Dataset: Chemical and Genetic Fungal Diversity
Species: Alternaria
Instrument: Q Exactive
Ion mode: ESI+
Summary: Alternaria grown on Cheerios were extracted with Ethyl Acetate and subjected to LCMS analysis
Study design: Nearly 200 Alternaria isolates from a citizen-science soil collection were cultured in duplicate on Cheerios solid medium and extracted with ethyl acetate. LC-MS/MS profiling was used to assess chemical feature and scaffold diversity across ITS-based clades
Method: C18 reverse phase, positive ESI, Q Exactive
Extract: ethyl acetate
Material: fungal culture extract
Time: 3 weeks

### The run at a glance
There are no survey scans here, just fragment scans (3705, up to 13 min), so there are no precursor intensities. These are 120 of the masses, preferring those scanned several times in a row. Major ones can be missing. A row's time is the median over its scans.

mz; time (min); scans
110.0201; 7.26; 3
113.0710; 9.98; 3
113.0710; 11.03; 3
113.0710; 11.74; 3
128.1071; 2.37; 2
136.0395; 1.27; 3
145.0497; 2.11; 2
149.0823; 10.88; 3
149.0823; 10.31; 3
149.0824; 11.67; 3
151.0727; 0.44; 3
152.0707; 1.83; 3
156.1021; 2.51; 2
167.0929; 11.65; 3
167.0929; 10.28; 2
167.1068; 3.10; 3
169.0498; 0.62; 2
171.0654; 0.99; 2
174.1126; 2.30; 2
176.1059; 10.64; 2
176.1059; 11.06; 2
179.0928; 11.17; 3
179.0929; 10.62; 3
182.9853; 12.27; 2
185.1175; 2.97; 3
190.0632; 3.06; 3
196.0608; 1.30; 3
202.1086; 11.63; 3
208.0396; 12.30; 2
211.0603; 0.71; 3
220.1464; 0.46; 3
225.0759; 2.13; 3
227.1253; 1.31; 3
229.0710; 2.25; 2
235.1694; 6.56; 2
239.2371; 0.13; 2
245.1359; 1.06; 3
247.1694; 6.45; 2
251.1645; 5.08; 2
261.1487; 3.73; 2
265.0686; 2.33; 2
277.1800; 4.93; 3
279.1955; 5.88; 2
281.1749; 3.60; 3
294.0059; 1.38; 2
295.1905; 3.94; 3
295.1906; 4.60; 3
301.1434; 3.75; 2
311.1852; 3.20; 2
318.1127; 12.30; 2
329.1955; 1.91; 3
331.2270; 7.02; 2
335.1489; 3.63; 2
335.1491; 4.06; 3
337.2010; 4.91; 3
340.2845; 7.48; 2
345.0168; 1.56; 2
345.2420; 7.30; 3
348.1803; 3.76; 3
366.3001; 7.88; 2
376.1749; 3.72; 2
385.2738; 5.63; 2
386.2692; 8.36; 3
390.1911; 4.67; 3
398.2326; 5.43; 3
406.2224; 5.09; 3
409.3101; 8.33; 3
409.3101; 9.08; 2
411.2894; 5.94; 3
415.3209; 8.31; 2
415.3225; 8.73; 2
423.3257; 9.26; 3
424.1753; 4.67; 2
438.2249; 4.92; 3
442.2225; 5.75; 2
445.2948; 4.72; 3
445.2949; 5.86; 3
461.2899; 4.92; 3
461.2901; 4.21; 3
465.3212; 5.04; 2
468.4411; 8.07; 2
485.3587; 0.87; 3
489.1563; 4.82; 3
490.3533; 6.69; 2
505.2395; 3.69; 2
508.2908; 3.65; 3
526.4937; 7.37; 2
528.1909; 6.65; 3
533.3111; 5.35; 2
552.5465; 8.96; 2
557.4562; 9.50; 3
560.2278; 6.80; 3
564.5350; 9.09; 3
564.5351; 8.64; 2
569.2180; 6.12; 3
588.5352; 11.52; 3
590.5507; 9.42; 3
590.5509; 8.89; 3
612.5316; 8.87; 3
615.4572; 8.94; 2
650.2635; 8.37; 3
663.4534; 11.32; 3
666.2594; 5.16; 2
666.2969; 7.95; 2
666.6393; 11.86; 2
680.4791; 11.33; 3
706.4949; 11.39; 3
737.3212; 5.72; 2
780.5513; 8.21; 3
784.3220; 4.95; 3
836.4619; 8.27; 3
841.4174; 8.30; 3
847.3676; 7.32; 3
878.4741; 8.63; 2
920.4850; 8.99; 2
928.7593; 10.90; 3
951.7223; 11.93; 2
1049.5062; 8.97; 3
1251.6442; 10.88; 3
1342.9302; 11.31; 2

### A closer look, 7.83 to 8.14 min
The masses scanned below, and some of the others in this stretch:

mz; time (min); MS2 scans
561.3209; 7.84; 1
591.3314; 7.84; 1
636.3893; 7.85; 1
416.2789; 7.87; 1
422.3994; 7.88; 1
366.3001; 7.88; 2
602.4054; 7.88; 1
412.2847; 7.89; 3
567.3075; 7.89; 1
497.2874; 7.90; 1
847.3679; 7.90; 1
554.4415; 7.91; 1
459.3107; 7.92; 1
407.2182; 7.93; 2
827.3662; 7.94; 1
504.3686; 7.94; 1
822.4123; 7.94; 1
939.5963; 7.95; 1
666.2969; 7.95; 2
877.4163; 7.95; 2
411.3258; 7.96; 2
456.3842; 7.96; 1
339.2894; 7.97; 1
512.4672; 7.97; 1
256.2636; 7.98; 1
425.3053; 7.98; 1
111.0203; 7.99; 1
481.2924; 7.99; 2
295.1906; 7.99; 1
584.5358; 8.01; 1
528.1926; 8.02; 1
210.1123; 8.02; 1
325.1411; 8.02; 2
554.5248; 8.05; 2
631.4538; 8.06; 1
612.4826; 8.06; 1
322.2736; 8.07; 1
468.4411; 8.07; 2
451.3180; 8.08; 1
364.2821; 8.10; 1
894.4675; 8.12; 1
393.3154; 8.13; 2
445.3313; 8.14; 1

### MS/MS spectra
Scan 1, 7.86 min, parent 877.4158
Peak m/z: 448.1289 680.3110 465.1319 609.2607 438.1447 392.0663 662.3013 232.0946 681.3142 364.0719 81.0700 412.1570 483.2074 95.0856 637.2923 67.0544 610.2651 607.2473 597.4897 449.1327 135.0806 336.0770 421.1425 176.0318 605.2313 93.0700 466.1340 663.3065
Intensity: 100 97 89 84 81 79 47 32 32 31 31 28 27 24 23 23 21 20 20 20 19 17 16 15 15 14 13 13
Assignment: Fragments with one fitting formula: 135.0806 C9H11O+, 95.0856 C7H11+, 93.0700 C7H9+, 81.0700 C6H9+, 67.0544 C5H7+.

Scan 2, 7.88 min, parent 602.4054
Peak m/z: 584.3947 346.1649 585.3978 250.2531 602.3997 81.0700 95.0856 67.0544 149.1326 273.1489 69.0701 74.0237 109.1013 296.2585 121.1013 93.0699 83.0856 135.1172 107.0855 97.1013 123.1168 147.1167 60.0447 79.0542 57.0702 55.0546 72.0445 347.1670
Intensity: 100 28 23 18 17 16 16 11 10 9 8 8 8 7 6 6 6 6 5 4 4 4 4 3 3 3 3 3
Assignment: Tentative composition C35H56NO7+. Confidence 0.79.
Fragment ions:
- 67.0544 C5H7+
- 69.0701 C5H9+
- 74.0237 C2H4NO2+
- 81.0700 C6H9+
- 83.0856 C6H11+
- 93.0699 C7H9+
- 95.0856 C7H11+
- 97.1013 C7H13+
- 107.0855 C8H11+
- 109.1013 C8H13+
- 121.1013 C9H13+
- 135.1172 C10H15+
- 149.1326 C11H17+
- 250.2531 C17H32N+
- 273.1489 C17H21O3+
- 296.2585 C18H34NO2+
- 346.1649 C19H24NO5+
- 584.3947 C35H54NO6+
- 602.3997 C35H56NO7+ precursor

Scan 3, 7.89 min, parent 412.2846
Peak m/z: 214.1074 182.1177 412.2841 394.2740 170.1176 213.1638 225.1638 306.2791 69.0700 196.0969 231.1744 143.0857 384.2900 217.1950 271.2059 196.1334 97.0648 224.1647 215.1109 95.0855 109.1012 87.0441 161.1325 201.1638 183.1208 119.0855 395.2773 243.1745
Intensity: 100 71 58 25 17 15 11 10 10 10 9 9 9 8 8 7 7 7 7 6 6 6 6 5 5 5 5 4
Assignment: The ion is C26H38NO3+. Confidence 0.99.
Fragment ions:
- 69.0700 C5H9+
- 87.0441 C4H7O2+
- 95.0855 C7H11+
- 97.0648 C6H9O+
- 109.1012 C8H13+
- 119.0855 C9H11+
- 143.0857 C11H11+
- 161.1325 C12H17+
- 170.1176 C9H16NO2+
- 182.1177 C10H16NO2+
- 196.0969 C10H14NO3+
- 196.1334 C11H18NO2+
- 201.1638 C15H21+
- 213.1638 C16H21+
- 217.1950 C16H25+
- 224.1647 C13H22NO2+
- 225.1638 C17H21+
- 231.1744 C16H23O+
- 243.1745 C17H23O+
- 271.2059 C19H27O+
- 384.2900 C25H38NO2+
- 394.2740 C26H36NO2+
- 412.2841 C26H38NO3+ precursor

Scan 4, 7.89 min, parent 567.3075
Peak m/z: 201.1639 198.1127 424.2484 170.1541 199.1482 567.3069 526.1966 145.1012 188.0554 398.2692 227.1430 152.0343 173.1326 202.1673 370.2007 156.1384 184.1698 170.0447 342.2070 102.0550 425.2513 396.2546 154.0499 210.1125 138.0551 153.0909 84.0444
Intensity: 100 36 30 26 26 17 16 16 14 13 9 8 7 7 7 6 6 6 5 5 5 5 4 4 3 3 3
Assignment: Tentative composition C32H43N2O7+. Confidence 0.58.
Fragment ions:
- 102.0550 C4H8NO2+
- 145.1012 C11H13+
- 152.0343 C7H6NO3+
- 156.1384 C9H18NO+
- 170.0447 C7H8NO4+
- 170.1541 C10H20NO+
- 173.1326 C13H17+
- 184.1698 C11H22NO+
- 188.0554 C7H10NO5+
- 198.1127 C10H16NO3+
- 199.1482 C15H19+
- 201.1639 C15H21+
- 227.1430 C16H19O+
- 342.2070 C21H28NO3+
- 370.2007 C22H28NO4+
- 396.2546 C25H34NO3+
- 398.2692 C25H36NO3+
- 424.2484 C26H34NO4+
- 567.3069 C32H43N2O7+ precursor

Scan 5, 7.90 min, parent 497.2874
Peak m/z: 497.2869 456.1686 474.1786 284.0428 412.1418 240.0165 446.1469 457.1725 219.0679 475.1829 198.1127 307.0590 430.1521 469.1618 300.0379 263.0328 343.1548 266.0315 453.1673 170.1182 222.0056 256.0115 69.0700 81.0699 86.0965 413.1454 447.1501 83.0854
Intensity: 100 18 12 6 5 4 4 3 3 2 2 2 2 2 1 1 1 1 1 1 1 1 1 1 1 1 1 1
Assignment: The ion is C28H42NaO6+. This ion alone may not settle the call.

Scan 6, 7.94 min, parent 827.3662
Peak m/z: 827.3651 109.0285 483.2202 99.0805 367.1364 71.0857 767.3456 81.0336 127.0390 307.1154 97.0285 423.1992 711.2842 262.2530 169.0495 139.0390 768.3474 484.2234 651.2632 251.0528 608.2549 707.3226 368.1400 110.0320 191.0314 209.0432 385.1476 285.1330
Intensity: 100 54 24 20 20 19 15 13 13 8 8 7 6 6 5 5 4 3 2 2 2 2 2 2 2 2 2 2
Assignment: Ion C38H60NaO18+, likely [M+Na]+ of C38H60O18; structure open. Confidence 0.87.
Fragment ions:
- 71.0857 C5H11+
- 81.0336 C5H5O+
- 97.0285 C5H5O2+
- 99.0805 C6H11O+
- 109.0285 C6H5O2+
- 127.0390 C6H7O3+
- 139.0390 C7H7O3+
- 169.0495 C8H9O4+
- 251.0528 C10H12NaO6+
- 307.1154 C14H20NaO6+
- 367.1364 C16H24NaO8+
- 423.1992 C20H32NaO8+
- 483.2202 C22H36NaO10+
- 651.2632 C30H44NaO14+
- 711.2842 C32H48NaO16+
- 767.3456 C36H56NaO16+
- 827.3651 C38H60NaO18+ precursor

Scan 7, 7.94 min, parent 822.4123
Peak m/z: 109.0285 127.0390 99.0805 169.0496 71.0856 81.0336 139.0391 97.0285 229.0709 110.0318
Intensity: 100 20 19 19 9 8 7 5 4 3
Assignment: Appears at about the same time as scan 6, and the two masses fit one molecule, C38H60O18, as [M+Na]+ there and [M+NH4]+ here. That would make the ion C38H64NO18+.
Fragment ions:
- 71.0856 C5H11+
- 81.0336 C5H5O+
- 97.0285 C5H5O2+
- 99.0805 C6H11O+
- 109.0285 C6H5O2+
- 127.0390 C6H7O3+
- 139.0391 C7H7O3+
- 169.0496 C8H9O4+

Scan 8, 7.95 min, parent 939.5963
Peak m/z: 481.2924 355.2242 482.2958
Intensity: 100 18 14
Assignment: Ion C56H84NaO10+, likely [2M+Na]+ of C28H42O5; structure open. Confidence 0.90. Class: Prenol lipids. This ion alone may not settle the call.
Fragment ions:
- 355.2242 C21H32NaO3+
- 481.2924 C28H42NaO5+

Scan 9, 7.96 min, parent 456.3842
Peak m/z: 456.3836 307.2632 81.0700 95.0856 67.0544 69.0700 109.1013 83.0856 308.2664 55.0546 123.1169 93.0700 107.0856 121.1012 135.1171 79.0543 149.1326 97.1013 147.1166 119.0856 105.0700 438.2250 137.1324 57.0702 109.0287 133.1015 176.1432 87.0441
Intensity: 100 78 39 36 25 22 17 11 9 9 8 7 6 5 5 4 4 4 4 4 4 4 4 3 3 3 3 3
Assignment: Tentative composition C30H50NO2+. Confidence 0.78.
Fragment ions:
- 55.0546 C4H7+
- 57.0702 C4H9+
- 67.0544 C5H7+
- 69.0700 C5H9+
- 79.0543 C6H7+
- 81.0700 C6H9+
- 83.0856 C6H11+
- 93.0700 C7H9+
- 95.0856 C7H11+
- 97.1013 C7H13+
- 105.0700 C8H9+
- 107.0856 C8H11+
- 109.0287 C6H5O2+
- 109.1013 C8H13+
- 119.0856 C9H11+
- 121.1012 C9H13+
- 123.1169 C9H15+
- 133.1015 C10H13+
- 135.1171 C10H15+
- 137.1324 C10H17+
- 147.1166 C11H15+
- 149.1326 C11H17+
- 307.2632 C20H35O2+
- 456.3836 C30H50NO2+ precursor

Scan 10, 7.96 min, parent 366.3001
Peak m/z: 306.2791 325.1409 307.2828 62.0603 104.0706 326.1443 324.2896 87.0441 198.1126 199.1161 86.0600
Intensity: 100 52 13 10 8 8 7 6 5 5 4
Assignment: Ion C22H40NO3+, likely [M+H]+ of C22H39NO3; structure open. Confidence 0.81.
Fragment ions:
- 62.0603 C2H8NO+
- 87.0441 C4H7O2+
- 104.0706 C4H10NO2+
- 198.1126 C10H16NO3+
- 306.2791 C20H36NO+
- 324.2896 C20H38NO2+
Ranked candidates for C22H39NO3 [M+H]+:
- 17% CCCCCC=CCC=CCCCCCCCC(=O)NCCOC(C)=O (in silico)
- 83% other

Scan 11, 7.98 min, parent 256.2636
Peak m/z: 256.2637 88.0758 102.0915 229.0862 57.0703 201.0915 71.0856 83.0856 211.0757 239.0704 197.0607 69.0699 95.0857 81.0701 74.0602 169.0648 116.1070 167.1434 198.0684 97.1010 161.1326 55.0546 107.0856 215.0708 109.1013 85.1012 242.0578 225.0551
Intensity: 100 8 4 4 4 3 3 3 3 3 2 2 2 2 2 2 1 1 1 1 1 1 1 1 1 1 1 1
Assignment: Tentatively Palmitamide, CCCCCCCCCCCCCCCC(N)=O or a related isomer (C16H33NO, [M+H]+). Confidence 0.57. Class: Fatty Acyls.
Fragment ions:
- 55.0546 C4H7+
- 57.0703 C4H9+
- 69.0699 C5H9+
- 71.0856 C5H11+
- 74.0602 C3H8NO+
- 81.0701 C6H9+
- 83.0856 C6H11+
- 85.1012 C6H13+
- 88.0758 C4H10NO+
- 95.0857 C7H11+
- 97.1010 C7H13+
- 102.0915 C5H12NO+
- 107.0856 C8H11+
- 109.1013 C8H13+
- 116.1070 C6H14NO+
- 256.2637 C16H34NO+ precursor

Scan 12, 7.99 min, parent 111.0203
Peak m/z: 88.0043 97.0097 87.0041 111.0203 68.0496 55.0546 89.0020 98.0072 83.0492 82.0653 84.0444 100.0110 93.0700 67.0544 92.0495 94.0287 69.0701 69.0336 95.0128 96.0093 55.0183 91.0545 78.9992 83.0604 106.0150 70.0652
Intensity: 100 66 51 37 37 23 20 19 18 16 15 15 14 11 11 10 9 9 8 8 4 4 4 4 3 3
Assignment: Unassigned.

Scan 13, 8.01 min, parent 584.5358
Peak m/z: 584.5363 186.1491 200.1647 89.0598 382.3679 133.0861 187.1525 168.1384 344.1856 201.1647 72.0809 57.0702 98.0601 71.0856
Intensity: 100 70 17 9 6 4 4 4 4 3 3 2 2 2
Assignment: Formula candidates: C34H70N3O4+, score 0.10. Fragments with one fitting formula: 168.1384 C10H18NO+, 133.0861 C6H13O3+, 89.0598 C4H9O2+.

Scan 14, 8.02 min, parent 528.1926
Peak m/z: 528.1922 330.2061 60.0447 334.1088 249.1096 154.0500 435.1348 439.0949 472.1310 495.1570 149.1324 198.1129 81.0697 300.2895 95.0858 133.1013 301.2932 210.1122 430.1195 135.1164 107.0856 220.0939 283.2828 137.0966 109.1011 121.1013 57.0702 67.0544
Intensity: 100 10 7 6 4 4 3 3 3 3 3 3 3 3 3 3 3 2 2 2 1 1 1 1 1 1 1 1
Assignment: Tentative composition C29H24FN7NaO+. Confidence 0.90.
Fragment ions:
- 57.0702 C4H9+
- 60.0447 C2H6NO+
- 67.0544 C5H7+
- 81.0697 C6H9+
- 95.0858 C7H11+
- 107.0856 C8H11+
- 109.1011 C8H13+
- 121.1013 C9H13+
- 133.1013 C10H13+
- 135.1164 C10H15+
- 137.0966 C9H13O+
- 149.1324 C11H17+
- 220.0939 C8H10N7O+
- 334.1088 C21H12N5+
- 430.1195 C23H14FN7Na+
- 435.1348 C23H17FN6NaO+
- 472.1310 C25H16FN7NaO+
- 528.1922 C29H24FN7NaO+ precursor

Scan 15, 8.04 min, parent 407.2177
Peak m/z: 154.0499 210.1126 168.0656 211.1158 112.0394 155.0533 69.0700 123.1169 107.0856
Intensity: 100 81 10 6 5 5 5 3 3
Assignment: Formula candidates: C21H31N2O6+, score 0.55. Under C21H31N2O6+: peaks explained: 210.1126 C11H16NO3+, 168.0656 C8H10NO3+, 154.0499 C7H8NO3+, 112.0394 C5H6NO2+, 69.0700 C5H9+.

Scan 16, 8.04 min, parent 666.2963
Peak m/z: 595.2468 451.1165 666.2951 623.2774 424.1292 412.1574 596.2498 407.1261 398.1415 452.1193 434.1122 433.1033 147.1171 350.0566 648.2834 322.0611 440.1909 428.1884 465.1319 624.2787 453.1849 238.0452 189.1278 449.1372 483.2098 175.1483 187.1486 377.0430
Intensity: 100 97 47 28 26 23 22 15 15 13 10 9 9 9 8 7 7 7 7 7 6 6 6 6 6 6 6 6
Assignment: Fragments with one fitting formula: 147.1171 C11H15+.

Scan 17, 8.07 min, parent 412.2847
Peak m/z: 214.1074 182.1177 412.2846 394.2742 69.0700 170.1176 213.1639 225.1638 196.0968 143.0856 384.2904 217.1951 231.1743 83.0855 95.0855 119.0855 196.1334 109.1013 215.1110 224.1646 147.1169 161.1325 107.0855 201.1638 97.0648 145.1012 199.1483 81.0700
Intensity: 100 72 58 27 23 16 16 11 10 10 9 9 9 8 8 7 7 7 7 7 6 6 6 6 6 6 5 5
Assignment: The ion is C26H38NO3+. Confidence 0.99.
Fragment ions:
- 69.0700 C5H9+
- 81.0700 C6H9+
- 83.0855 C6H11+
- 95.0855 C7H11+
- 97.0648 C6H9O+
- 107.0855 C8H11+
- 109.1013 C8H13+
- 119.0855 C9H11+
- 143.0856 C11H11+
- 145.1012 C11H13+
- 147.1169 C11H15+
- 161.1325 C12H17+
- 170.1176 C9H16NO2+
- 182.1177 C10H16NO2+
- 196.0968 C10H14NO3+
- 196.1334 C11H18NO2+
- 199.1483 C15H19+
- 201.1638 C15H21+
- 213.1639 C16H21+
- 217.1951 C16H25+
- 224.1646 C13H22NO2+
- 225.1638 C17H21+
- 231.1743 C16H23O+
- 384.2904 C25H38NO2+
- 394.2742 C26H36NO2+
- 412.2846 C26H38NO3+ precursor

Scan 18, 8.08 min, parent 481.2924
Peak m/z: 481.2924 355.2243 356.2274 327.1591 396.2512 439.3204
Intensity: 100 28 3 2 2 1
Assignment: Elutes with scan 8, and together they fit one molecule, C28H42O5, as [2M+Na]+ there and [M+Na]+ here. The ion is then C28H42NaO5+.
Fragment ions:
- 327.1591 C20H23O4+
- 355.2243 C21H32NaO3+
- 481.2924 C28H42NaO5+ precursor

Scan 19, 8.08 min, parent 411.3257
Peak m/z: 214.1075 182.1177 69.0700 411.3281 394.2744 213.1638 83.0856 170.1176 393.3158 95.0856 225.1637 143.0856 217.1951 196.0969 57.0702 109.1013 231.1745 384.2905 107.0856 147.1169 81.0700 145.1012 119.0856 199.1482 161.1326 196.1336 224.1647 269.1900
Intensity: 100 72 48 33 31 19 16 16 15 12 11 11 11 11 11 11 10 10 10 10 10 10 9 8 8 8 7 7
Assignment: The ion is C28H43O2+. This scan alone may not settle the call. Some main peaks are unassigned, so the spectrum may be mixed.

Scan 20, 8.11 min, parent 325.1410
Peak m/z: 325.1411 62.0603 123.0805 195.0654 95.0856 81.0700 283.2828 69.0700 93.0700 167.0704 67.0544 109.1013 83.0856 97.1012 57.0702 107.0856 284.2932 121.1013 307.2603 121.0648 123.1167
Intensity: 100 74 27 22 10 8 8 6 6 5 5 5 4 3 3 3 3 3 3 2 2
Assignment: The ion is C18H22NaO4+. This ion alone may not settle the call.

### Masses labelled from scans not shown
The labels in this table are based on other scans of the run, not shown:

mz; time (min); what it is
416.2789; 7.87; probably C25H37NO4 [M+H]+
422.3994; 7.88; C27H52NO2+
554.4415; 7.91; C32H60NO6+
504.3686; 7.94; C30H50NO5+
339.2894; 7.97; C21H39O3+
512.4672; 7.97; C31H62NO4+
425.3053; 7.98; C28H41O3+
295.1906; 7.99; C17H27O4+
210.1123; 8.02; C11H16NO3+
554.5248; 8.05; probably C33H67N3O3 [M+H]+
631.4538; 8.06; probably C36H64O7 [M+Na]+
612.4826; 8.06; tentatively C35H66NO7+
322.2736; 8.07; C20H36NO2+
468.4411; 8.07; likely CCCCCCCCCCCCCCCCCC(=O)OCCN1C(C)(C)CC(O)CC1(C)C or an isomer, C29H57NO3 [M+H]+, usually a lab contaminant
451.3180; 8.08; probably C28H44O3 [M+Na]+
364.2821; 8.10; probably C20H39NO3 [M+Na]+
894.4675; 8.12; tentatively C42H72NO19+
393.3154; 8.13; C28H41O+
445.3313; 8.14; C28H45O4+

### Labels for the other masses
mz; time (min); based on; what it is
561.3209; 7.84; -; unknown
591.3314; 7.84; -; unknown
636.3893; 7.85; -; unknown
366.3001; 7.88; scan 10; probably C22H39NO3 [M+H]+
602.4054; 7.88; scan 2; tentatively C35H56NO7+
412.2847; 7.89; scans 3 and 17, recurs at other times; C26H38NO3+ (perhaps background, or a peak's tail)
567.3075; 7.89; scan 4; tentatively C32H43N2O7+
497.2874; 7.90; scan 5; probably C28H42NaO6+
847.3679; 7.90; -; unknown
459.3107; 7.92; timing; probably [M+H]+ of the molecule that gives 481.2924 (C28H42O5)
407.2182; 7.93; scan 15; unknown
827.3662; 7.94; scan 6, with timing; probably [M+Na]+ of the molecule that gives 822.4123 (C38H60O18)
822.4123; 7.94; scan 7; probably C38H60O18 [M+NH4]+
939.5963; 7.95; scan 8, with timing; probably [2M+Na]+ of the molecule that gives 481.2924 (C28H42O5)
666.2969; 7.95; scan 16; unknown
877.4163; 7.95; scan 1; unknown
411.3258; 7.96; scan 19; probably C28H43O2+ (the spectrum may be mixed)
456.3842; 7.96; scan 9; tentatively C30H50NO2+
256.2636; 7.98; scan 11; tentatively Palmitamide or an isomer, C16H33NO [M+H]+, usually a lab contaminant
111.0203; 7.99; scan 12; unknown
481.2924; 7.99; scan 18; probably C28H42O5 [M+Na]+
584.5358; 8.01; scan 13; unknown
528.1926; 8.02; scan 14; tentatively C29H24FN7NaO+
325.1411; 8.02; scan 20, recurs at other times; probably C18H22NaO4+ (perhaps background, or a peak's tail)

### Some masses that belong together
- At 7.94 min, 2 masses probably come from one molecule, C38H60O18: 822.4123 [M+NH4]+ and 827.3662 [M+Na]+.
- At 7.99 min, 3 masses probably come from one molecule, C28H42O5: 481.2924 [M+Na]+, 459.3107 [M+H]+ and 939.5963 [2M+Na]+.